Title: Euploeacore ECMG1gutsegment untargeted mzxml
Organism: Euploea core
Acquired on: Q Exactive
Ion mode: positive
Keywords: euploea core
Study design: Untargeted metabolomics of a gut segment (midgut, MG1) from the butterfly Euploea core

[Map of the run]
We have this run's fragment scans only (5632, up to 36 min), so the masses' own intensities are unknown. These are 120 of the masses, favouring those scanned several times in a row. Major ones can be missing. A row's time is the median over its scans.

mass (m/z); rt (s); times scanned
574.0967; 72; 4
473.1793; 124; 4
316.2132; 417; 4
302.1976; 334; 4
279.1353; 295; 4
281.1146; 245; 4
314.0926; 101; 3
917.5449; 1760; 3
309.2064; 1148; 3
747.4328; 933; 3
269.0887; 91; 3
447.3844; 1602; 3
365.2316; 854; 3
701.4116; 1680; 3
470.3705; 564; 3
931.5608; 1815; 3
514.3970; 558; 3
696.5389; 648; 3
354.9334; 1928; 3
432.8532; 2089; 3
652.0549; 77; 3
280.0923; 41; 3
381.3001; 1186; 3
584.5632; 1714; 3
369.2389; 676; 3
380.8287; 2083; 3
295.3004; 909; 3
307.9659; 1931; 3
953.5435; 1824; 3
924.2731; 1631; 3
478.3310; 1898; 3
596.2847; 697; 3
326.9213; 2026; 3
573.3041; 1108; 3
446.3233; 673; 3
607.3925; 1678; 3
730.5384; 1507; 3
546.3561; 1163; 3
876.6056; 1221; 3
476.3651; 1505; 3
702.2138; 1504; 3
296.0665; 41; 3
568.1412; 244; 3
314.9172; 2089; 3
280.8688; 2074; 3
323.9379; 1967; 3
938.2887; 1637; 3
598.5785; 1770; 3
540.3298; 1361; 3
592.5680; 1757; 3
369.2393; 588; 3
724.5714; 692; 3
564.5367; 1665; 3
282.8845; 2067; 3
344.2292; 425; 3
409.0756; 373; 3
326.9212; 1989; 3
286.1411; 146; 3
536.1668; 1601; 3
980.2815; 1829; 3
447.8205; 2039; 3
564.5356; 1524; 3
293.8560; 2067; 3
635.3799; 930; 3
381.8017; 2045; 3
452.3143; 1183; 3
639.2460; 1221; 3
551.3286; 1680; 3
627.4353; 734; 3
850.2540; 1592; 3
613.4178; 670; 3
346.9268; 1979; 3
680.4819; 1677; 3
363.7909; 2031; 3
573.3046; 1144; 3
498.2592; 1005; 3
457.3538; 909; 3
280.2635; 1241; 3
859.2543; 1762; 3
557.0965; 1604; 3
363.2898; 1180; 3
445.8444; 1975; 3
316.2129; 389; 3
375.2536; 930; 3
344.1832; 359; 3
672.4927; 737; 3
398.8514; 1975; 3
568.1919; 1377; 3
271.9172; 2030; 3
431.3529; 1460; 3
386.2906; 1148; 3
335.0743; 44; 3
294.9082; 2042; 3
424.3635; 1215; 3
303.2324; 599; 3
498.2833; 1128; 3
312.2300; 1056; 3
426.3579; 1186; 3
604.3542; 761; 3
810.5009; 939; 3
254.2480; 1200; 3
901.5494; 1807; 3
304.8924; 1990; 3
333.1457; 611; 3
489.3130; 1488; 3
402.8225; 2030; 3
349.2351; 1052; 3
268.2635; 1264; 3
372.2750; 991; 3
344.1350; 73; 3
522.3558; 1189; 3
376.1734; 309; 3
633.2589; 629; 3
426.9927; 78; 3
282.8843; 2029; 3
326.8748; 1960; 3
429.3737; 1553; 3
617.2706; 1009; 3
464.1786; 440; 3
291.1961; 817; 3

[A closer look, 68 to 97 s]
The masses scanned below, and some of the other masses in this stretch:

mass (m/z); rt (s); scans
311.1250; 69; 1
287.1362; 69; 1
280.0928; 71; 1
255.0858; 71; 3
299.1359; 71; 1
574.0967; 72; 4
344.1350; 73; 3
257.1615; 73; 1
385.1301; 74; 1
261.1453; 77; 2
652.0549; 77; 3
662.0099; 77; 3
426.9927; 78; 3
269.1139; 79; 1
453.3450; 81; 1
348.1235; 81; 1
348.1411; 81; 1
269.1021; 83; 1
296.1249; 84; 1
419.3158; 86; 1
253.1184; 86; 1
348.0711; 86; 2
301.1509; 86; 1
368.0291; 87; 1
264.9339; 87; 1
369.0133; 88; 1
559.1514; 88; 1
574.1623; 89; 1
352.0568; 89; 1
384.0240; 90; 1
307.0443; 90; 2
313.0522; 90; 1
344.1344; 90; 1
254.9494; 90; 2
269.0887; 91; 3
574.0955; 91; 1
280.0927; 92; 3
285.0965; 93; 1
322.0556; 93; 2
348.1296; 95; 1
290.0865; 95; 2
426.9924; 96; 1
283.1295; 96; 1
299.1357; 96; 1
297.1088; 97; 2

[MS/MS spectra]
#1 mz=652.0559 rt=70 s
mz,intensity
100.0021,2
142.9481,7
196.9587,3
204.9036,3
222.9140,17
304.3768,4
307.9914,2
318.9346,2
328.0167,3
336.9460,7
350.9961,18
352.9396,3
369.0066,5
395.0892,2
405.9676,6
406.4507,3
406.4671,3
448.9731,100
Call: Likely inorganic or metal-containing ion.

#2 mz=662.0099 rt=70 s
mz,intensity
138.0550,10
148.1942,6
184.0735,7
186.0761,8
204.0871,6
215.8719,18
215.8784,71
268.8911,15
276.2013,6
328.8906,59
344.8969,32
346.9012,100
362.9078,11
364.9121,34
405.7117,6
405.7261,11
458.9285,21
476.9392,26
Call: Likely inorganic or metal-containing ion.

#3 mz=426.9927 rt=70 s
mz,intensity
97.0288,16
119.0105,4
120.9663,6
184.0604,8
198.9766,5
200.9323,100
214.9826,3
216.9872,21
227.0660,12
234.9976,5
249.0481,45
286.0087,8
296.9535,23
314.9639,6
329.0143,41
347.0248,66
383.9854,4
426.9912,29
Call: Uridine 5'-diphosphate, C9H14N2O12P2, [M+Na]+, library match (level 2). SMILES C1(O)C(O)C(COP(=O)(O)OP(=O)(O)O)OC1n1ccc(O)nc1=O. (Nucleosides, nucleotides, and analogues > Pyrimidine nucleotides).
Peaks: 426.9912 C9H14N2NaO12P2+ precursor; 383.9854 C8H13NNaO11P2+ (HNCO lost); 347.0248 C9H13N2NaO9P+ (HPO3 lost); 329.0143 C9H11N2NaO8P+ (H3PO4 lost); 227.0660 C9H11N2O5+ (piece *CC1OC(n2ccc(O)nc2=O)C(O)C1O); 216.9872 C5H7NaO6P+; 198.9766 C5H5NaO5P+; 184.0604 C8H10NO4+; 119.0105 C5H4NaO2+; 97.0288 C5H5O2+

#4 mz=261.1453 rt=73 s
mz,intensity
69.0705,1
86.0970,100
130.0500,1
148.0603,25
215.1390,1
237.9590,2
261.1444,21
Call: [M+H]+ of C11H20N2O5; probably Leu-Glu, CC(C)CC(N)C(=O)NC(CCC(=O)O)C(=O)O or a near isomer.
Peaks: 261.1444 C11H21N2O5+ precursor; 148.0603 C5H10NO4+ (C6H11NO lost); 86.0970 C5H12N+ (C6H9NO5 lost)

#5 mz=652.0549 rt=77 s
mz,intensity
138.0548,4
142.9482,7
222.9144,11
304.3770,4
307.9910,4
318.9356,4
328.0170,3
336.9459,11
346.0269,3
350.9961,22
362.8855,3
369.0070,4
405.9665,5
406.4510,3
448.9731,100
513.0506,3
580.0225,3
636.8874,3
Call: Likely inorganic or metal-containing ion.

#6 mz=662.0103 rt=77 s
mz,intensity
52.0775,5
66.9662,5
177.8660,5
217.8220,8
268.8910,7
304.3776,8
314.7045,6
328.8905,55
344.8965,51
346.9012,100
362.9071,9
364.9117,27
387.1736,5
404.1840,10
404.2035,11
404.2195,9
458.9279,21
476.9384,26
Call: Likely inorganic or metal-containing ion.

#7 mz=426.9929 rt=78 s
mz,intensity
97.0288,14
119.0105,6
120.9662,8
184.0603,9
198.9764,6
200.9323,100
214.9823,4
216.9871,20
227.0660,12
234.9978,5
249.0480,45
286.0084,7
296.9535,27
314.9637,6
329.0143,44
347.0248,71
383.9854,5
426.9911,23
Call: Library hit: Uridine 5'-diphosphate; C9H14N2O12P2; [M+Na]+; O=c1nc(O)ccn1C1OC(COP(=O)(O)OP(=O)(O)O)C(O)C1O.
Peaks: 426.9911 C9H14N2NaO12P2+ precursor; 383.9854 C8H13NNaO11P2+ (HNCO lost); 347.0248 C9H13N2NaO9P+ (HPO3 lost); 329.0143 C9H11N2NaO8P+ (H3PO4 lost); 234.9978 C5H9NaO7P+ (C4H5N2O5P lost); 227.0660 C9H11N2O5+ (piece *CC1OC(n2ccc(O)nc2=O)C(O)C1O); 216.9871 C5H7NaO6P+; 198.9764 C5H5NaO5P+; 184.0603 C8H10NO4+; 119.0105 C5H4NaO2+; 97.0288 C5H5O2+

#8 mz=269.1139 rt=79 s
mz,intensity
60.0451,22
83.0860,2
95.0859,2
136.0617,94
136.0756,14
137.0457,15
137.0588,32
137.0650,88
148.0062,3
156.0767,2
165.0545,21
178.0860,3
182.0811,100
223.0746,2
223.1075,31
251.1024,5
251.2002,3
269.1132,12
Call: Tentatively Ser-Tyr, NC(CO)C(=O)NC(Cc1ccc(O)cc1)C(=O)O or a related isomer (C12H16N2O5, [M+H]+).

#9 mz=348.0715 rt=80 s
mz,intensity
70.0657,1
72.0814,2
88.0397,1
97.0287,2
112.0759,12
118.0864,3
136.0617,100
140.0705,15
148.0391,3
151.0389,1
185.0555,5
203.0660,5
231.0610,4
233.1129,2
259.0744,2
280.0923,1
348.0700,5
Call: [M+H]+ of C10H14N5O7P, probably adenosine 5'-monophosphate, Nc1ncnc2c1ncn2C1OC(COP(=O)(O)O)C(O)C1O. Class: Purine nucleotides.
Possible structures for C10H14N5O7P [M+H]+ (probability): 75% adenosine 5'-monophosphate, Nc1ncnc2c1ncn2C1OC(COP(=O)(O)O)C(O)C1O; 5% 2'-Adenylic acid, Nc1ncnc2c1ncn2C1OC(CO)C(O)C1OP(=O)(O)O; 4% 3'-AMP, Nc1ncnc2c1ncn2C1OC(CO)C(OP(=O)(O)O)C1O; 3% 7-(5-O-phosphono-ribofuranosyl)-7H-purin-2-amine, N=c1nc2ncn(C3OC(COP(=O)(O)O)C(O)C3O)c2c[nH]1; 13% other
Peaks: 348.0700 C10H15N5O7P+ precursor; 185.0555 C7H9N2O4+ (C3H6N3O3P lost); 136.0617 C5H6N5+ protonated adenine; 112.0759 C6H10NO+

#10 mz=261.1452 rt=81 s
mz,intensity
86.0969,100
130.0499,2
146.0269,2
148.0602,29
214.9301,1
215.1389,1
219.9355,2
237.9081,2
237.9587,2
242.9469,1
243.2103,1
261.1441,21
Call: [M+H]+ of C11H20N2O5; probably Leu-Glu, CC(C)CC(N)C(=O)NC(CCC(=O)O)C(=O)O or a near isomer.
Peaks: 261.1441 C11H21N2O5+ precursor; 148.0602 C5H10NO4+ (C6H11NO lost); 86.0969 C5H12N+ (C6H9NO5 lost)

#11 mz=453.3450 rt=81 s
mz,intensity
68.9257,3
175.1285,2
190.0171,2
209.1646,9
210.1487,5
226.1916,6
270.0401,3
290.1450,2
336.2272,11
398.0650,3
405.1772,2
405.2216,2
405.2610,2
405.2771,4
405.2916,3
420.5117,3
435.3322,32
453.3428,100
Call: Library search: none. Ranked ion formulas (unconfirmed): C24H45N4O4+, score 0.47.

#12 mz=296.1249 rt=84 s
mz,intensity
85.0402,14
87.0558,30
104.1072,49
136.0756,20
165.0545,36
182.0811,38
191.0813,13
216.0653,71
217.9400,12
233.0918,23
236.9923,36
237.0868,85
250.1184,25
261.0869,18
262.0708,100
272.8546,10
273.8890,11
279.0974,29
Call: Ion formula C13H18N3O5+; adduct and structure open. Class: Carboxylic acids and derivatives.
Peaks: 279.0974 C13H15N2O5+ (NH3 lost); 261.0869 C13H13N2O4+ (H2O + NH3 lost); 250.1184 C12H16N3O3+ (CH2O2 lost); 237.0868 C11H13N2O4+ (C2H5NO lost); 233.0918 C12H13N2O3+ (CH5NO2 lost); 216.0653 C12H10NO3+; 191.0813 C10H11N2O2+ (C3H7NO3 lost); 182.0811 C9H12NO3+ (C4H6N2O2 lost); 165.0545 C9H9O3+ (C4H9N3O2 lost); 136.0756 C8H10NO+ (C5H8N2O4 lost); 104.1072 C5H14NO+ (C8H4N2O4 lost); 87.0558 C3H7N2O+; 85.0402 C3H5N2O+

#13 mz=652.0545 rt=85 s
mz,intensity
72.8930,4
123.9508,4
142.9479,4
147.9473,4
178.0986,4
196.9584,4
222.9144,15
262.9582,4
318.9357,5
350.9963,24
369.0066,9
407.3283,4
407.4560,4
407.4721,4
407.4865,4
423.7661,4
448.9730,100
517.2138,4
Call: Likely inorganic or metal-containing ion.

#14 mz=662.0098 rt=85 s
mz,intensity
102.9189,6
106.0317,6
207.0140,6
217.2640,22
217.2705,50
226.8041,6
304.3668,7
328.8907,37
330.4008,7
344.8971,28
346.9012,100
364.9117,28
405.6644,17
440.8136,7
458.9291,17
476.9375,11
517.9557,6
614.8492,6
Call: Likely inorganic or metal-containing ion.

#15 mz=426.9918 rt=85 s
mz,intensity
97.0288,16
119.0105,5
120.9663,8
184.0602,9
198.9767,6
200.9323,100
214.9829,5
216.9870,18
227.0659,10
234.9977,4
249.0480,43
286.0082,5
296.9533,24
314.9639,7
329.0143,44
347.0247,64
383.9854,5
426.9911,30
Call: [M+Na]+, C9H14N2O12P2, O=c1nc(O)ccn1C1OC(COP(=O)(O)OP(=O)(O)O)C(O)C1O, Uridine 5'-diphosphate [level 2]. (Nucleosides, nucleotides, and analogues > Pyrimidine nucleotides).
Peaks: 426.9911 C9H14N2NaO12P2+ precursor; 383.9854 C8H13NNaO11P2+ (HNCO lost); 347.0247 C9H13N2NaO9P+ (HPO3 lost); 329.0143 C9H11N2NaO8P+ (H3PO4 lost); 227.0659 C9H11N2O5+ (piece *CC1OC(n2ccc(O)nc2=O)C(O)C1O); 198.9767 C5H5NaO5P+; 184.0602 C8H10NO4+; 119.0105 C5H4NaO2+; 97.0288 C5H5O2+

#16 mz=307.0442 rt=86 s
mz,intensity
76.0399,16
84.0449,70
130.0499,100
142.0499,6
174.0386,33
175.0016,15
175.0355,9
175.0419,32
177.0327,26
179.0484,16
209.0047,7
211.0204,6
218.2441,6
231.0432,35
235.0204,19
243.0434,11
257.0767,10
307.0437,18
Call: Tentatively Inosine, O=c1nc[nH]c2c1ncn2C1OC(CO)C(O)C1O (C10H12N4O5, [M+K]+). This ion alone may not settle the call.
Peaks: 307.0437 C10H12KN4O5+ precursor; 175.0355 C5H7N2O5+ (C5H5KN2 lost); 175.0016 C5H4KN4O+ (C5H8O4 lost); 174.0386 C4H6N4O4+•; 142.0499 C6H8NO3+ (C4H4KN3O2 lost); 130.0499 C5H8NO3+ (C5H4KN3O2 lost); 84.0449 C4H6NO+; 76.0399 C2H6NO2+

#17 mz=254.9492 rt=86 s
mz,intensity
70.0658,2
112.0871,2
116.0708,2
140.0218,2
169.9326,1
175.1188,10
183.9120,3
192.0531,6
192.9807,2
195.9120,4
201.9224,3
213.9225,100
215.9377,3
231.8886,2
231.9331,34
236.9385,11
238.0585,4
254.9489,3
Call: Likely inorganic or metal-containing ion.

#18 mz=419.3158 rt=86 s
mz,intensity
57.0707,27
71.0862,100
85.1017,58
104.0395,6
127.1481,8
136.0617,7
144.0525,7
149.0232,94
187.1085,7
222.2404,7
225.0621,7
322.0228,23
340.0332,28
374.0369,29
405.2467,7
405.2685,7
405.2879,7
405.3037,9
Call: Likely formula C26H42O4 ([M+H]+, ion C26H43O4+). Class: Benzene and substituted derivatives.
Possible structures for C26H42O4 [M+H]+ (probability): 26% Maxacalcitol, C=C1C(=CC=C2CCCC3(C)C2CCC3C(C)OCCC(C)(C)O)CC(O)CC1O; 10% bis(4,5,5-trimethylhexyl) benzene-1,2-dicarboxylate, CC(CCCOC(=O)c1ccccc1C(=O)OCCCC(C)C(C)(C)C)C(C)(C)C; 8% Diisononyl phthalate, CC(C)CCCCCCOC(=O)c1ccccc1C(=O)OCCCCCCC(C)C; 4% Octyl decyl phthalate, CCCCCCCCCCOC(=O)c1ccccc1C(=O)OCCCCCCCC; 4% bis(4,6-dimethylheptyl) benzene-1,2-dicarboxylate, CC(C)CC(C)CCCOC(=O)c1ccccc1C(=O)OCCCC(C)CC(C)C; 48% other
Peaks: 149.0232 C8H5O3+; 127.1481 C9H19+; 85.1017 C6H13+; 71.0862 C5H11+; 57.0707 C4H9+

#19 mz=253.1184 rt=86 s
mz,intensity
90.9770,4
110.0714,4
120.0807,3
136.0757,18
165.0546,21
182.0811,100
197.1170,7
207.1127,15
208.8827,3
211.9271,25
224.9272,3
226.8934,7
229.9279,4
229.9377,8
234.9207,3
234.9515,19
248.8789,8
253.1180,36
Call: Likely formula C12H16N2O4 ([M+H]+, ion C12H17N2O4+). Class: Carboxylic acids and derivatives.
Possible structures for C12H16N2O4 [M+H]+ (probability): 44% CC(N)C(=O)NC(Cc1ccc(O)cc1)C(=O)O; 5% CC(N)C(=O)NC(Cc1cccc(O)c1)C(=O)O; 4% CNCC(=O)NC(Cc1ccc(O)cc1)C(=O)O; 47% other
Peaks: 253.1180 C12H17N2O4+ precursor; 207.1127 C11H15N2O2+ (CH2O2 lost); 197.1170 C11H17O3+ (CN2O lost); 182.0811 C9H12NO3+ (C3H5NO lost); 165.0546 C9H9O3+ (C3H8N2O lost); 136.0757 C8H10NO+ (C4H7NO3 lost)

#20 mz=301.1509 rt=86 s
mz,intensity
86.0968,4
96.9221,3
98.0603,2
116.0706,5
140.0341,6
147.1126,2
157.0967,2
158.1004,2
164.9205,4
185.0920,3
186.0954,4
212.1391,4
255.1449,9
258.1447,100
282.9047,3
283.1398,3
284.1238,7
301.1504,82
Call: Likely formula C12H20N4O5 ([M+H]+, ion C12H21N4O5+).
Peaks: 301.1504 C12H21N4O5+ precursor; 284.1238 C12H18N3O5+ (NH3 lost); 258.1447 C11H20N3O4+ (HNCO lost); 255.1449 C11H19N4O3+ (CH2O2 lost); 212.1391 C10H18N3O2+ (C2H3NO3 lost); 140.0341 C6H6NO3+ (C6H15N3O2 lost); 116.0706 C5H10NO2+ (C7H11N3O3 lost)

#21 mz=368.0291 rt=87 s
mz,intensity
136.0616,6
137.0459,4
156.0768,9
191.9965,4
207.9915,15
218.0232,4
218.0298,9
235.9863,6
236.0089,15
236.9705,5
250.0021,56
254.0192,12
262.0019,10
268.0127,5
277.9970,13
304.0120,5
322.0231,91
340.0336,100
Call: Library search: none. Ranked ion formulas (unconfirmed): C14H11ClN3O7+, score 0.09. Losses from the precursor: CO to 340.0336, CH2O2 to 322.0231. By mass alone: 156.0768 C6H10N3O2+.

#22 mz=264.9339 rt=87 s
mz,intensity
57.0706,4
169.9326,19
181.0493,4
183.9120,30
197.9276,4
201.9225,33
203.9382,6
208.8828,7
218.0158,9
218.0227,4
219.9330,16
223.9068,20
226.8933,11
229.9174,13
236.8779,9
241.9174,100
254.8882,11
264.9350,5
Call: Likely inorganic or metal-containing ion.

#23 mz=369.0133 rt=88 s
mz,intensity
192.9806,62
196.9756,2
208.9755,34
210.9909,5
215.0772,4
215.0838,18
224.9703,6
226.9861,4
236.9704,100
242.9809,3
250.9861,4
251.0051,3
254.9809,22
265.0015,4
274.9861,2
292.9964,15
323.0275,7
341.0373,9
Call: Likely inorganic or metal-containing ion.

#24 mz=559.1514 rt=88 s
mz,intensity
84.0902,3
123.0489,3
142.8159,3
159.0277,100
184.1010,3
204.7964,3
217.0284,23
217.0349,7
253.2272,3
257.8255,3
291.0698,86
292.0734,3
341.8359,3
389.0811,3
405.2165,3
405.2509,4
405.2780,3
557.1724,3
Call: Appears at about the same time as scan 16, and together they fit one molecule, C10H12N4O5, as [M+K]+ there and [2M+Na]+ here. The ion is then C20H24N8NaO10+.
Peaks: 159.0277 C5H4N4NaO+

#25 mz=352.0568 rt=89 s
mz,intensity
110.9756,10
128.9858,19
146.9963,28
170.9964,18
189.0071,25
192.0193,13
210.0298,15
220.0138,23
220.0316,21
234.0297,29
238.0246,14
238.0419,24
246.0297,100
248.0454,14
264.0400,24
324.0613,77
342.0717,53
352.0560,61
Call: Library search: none. No formula scored well. Losses from the precursor: CO to 324.0613, C5H8O4 to 220.0138.

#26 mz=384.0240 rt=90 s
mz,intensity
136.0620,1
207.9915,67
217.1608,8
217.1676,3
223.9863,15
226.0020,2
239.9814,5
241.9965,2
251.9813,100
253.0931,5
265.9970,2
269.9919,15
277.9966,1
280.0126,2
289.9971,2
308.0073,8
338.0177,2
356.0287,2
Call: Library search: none. Ranked ion formulas (unconfirmed): C11H14NO12S+, score 0.30. Losses from the precursor: C5H8O4 to 251.9813, C6H8O6 to 207.9915.

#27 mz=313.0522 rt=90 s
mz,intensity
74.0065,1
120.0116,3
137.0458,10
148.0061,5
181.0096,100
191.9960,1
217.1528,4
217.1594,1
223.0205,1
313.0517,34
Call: Elutes with scan 16, and together they fit one molecule, C10H12N4O5, as [M+K]+ there and [M+2Na-H]+ here. Without that clue: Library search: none. Ranked ion formulas (unconfirmed): C9H17N2O6S2+, score 0.41; C12H14ClN4O2S+, score 0.38. Losses from the precursor: C5H8O4 to 181.0096.

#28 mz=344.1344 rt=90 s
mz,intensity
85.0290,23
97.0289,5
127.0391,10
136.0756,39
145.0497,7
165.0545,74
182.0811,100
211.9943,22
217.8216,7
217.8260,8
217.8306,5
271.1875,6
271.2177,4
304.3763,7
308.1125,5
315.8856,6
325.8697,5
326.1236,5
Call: Ion formula C15H22NO8+; adduct and structure open.
Peaks: 326.1236 C15H20NO7+ (H2O lost); 308.1125 C15H18NO6+ (2 H2O lost); 182.0811 C9H12NO3+ (C6H10O5 lost); 165.0545 C9H9O3+ (C6H13NO5 lost); 145.0497 C6H9O4+ (C9H13NO4 lost); 136.0756 C8H10NO+; 127.0391 C6H7O3+; 97.0289 C5H5O2+; 85.0290 C4H5O2+

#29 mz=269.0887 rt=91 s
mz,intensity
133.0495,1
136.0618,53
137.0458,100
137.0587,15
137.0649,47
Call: Appears at about the same time as scan 16, and the two masses fit one molecule, C10H12N4O5, as [M+K]+ there and [M+H]+ here. [M+H]+ of C10H12N4O5, probably Inosine, O=c1nc[nH]c2c1ncn2C1OC(CO)C(O)C1O.
Possible structures for C10H12N4O5 [M+H]+ (probability): 78% Inosine, O=c1nc[nH]c2c1ncn2C1OC(CO)C(O)C1O; 12% Allopurinol riboside, OCC1OC(n2ncc3c(O)ncnc32)C(O)C1O; 10% other
Peaks: 137.0587 C6H7N3O+•; 137.0458 C5H5N4O+ (piece *n1cnc2c(=O)nc[nH]c21)

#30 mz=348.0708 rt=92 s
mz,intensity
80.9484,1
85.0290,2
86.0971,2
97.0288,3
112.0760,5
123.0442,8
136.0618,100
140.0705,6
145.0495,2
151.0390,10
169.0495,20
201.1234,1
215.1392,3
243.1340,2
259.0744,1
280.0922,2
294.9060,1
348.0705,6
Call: [M+H]+ of C10H14N5O7P, probably adenosine 5'-monophosphate, Nc1ncnc2c1ncn2C1OC(COP(=O)(O)O)C(O)C1O. Class: Purine nucleotides.
Possible structures for C10H14N5O7P [M+H]+ (probability): 75% adenosine 5'-monophosphate, Nc1ncnc2c1ncn2C1OC(COP(=O)(O)O)C(O)C1O; 5% 2'-Adenylic acid, Nc1ncnc2c1ncn2C1OC(CO)C(O)C1OP(=O)(O)O; 4% 3'-AMP, Nc1ncnc2c1ncn2C1OC(CO)C(OP(=O)(O)O)C1O; 3% 7-(5-O-phosphono-ribofuranosyl)-7H-purin-2-amine, N=c1nc2ncn(C3OC(COP(=O)(O)O)C(O)C3O)c2c[nH]1; 13% other
Peaks: 348.0705 C10H15N5O7P+ precursor; 136.0618 C5H6N5+ protonated adenine; 123.0442 C7H7O2+; 112.0760 C6H10NO+

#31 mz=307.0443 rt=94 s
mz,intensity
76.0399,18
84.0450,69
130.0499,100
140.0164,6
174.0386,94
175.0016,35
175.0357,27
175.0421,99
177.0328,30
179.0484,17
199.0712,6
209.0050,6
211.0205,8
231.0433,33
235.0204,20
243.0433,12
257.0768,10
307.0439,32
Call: Comes out with scan 29, and the two masses fit one molecule, C10H12N4O5, as [M+H]+ there and [M+K]+ here. Tentatively Inosine, O=c1nc[nH]c2c1ncn2C1OC(CO)C(O)C1O (C10H12N4O5, [M+K]+). This ion alone may not settle the call.
Peaks: 307.0439 C10H12KN4O5+ precursor; 199.0712 C8H11N2O4+ (C2HKN2O lost); 175.0357 C5H7N2O5+ (C5H5KN2 lost); 175.0016 C5H4KN4O+ (C5H8O4 lost); 174.0386 C4H6N4O4+•; 130.0499 C5H8NO3+ (C5H4KN3O2 lost); 84.0450 C4H6NO+; 76.0399 C2H6NO2+

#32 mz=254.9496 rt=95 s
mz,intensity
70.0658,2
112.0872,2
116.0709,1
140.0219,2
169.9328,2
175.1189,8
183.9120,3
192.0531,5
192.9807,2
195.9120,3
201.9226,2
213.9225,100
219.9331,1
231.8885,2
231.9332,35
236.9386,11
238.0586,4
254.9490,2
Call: Likely inorganic or metal-containing ion.

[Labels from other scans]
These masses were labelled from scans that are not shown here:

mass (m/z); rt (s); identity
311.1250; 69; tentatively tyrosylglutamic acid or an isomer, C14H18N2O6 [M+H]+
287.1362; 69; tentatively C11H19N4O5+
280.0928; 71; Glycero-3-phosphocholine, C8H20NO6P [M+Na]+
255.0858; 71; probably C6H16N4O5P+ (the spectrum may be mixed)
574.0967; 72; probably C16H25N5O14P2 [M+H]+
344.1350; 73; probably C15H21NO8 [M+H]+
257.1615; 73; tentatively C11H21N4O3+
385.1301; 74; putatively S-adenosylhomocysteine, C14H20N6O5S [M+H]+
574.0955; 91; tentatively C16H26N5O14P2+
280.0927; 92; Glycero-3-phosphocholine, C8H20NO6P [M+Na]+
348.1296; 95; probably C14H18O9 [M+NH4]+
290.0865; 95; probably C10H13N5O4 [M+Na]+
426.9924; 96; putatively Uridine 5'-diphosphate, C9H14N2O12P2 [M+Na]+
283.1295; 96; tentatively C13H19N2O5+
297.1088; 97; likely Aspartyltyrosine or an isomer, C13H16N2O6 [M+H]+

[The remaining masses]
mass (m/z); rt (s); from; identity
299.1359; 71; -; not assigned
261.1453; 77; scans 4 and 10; likely Leu-Glu or an isomer, C11H20N2O5 [M+H]+
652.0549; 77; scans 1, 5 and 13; probably an inorganic or metal-containing ion
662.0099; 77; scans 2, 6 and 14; probably an inorganic or metal-containing ion
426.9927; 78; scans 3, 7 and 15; putatively Uridine 5'-diphosphate, C9H14N2O12P2 [M+Na]+
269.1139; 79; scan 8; tentatively Ser-Tyr or an isomer, C12H16N2O5 [M+H]+
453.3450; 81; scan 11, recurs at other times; not assigned (perhaps background, or a peak's tail)
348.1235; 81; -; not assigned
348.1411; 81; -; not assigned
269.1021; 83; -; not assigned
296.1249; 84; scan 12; C13H18N3O5+
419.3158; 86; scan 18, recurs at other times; probably C26H42O4 [M+H]+ (perhaps background, or a peak's tail)
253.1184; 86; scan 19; probably C12H16N2O4 [M+H]+
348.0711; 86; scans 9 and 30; likely adenosine 5'-monophosphate, C10H14N5O7P [M+H]+
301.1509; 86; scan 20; probably C12H20N4O5 [M+H]+
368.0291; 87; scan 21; not assigned
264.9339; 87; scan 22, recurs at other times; probably an inorganic or metal-containing ion (perhaps background, or a peak's tail)
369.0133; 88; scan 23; probably an inorganic or metal-containing ion
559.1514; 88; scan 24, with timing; probably [2M+Na]+ of the molecule that gives 269.0887 (likely Inosine)
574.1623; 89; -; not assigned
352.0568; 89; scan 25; not assigned
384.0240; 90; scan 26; not assigned
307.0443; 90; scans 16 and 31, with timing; probably [M+K]+ of the molecule that gives 269.0887 (likely Inosine)
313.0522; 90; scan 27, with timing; probably [M+2Na-H]+ of the molecule that gives 269.0887 (likely Inosine)
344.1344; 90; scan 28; C15H22NO8+
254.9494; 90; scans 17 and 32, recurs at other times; probably an inorganic or metal-containing ion (perhaps background, or a peak's tail)
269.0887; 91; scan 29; likely Inosine, C10H12N4O5 [M+H]+
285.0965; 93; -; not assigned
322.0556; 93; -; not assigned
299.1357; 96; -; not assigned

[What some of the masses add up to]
- At 91 s, 4 masses probably come from one molecule, likely Inosine (C10H12N4O5): 269.0887 [M+H]+, 307.0443 [M+K]+, 313.0522 [M+2Na-H]+ and 559.1514 [2M+Na]+.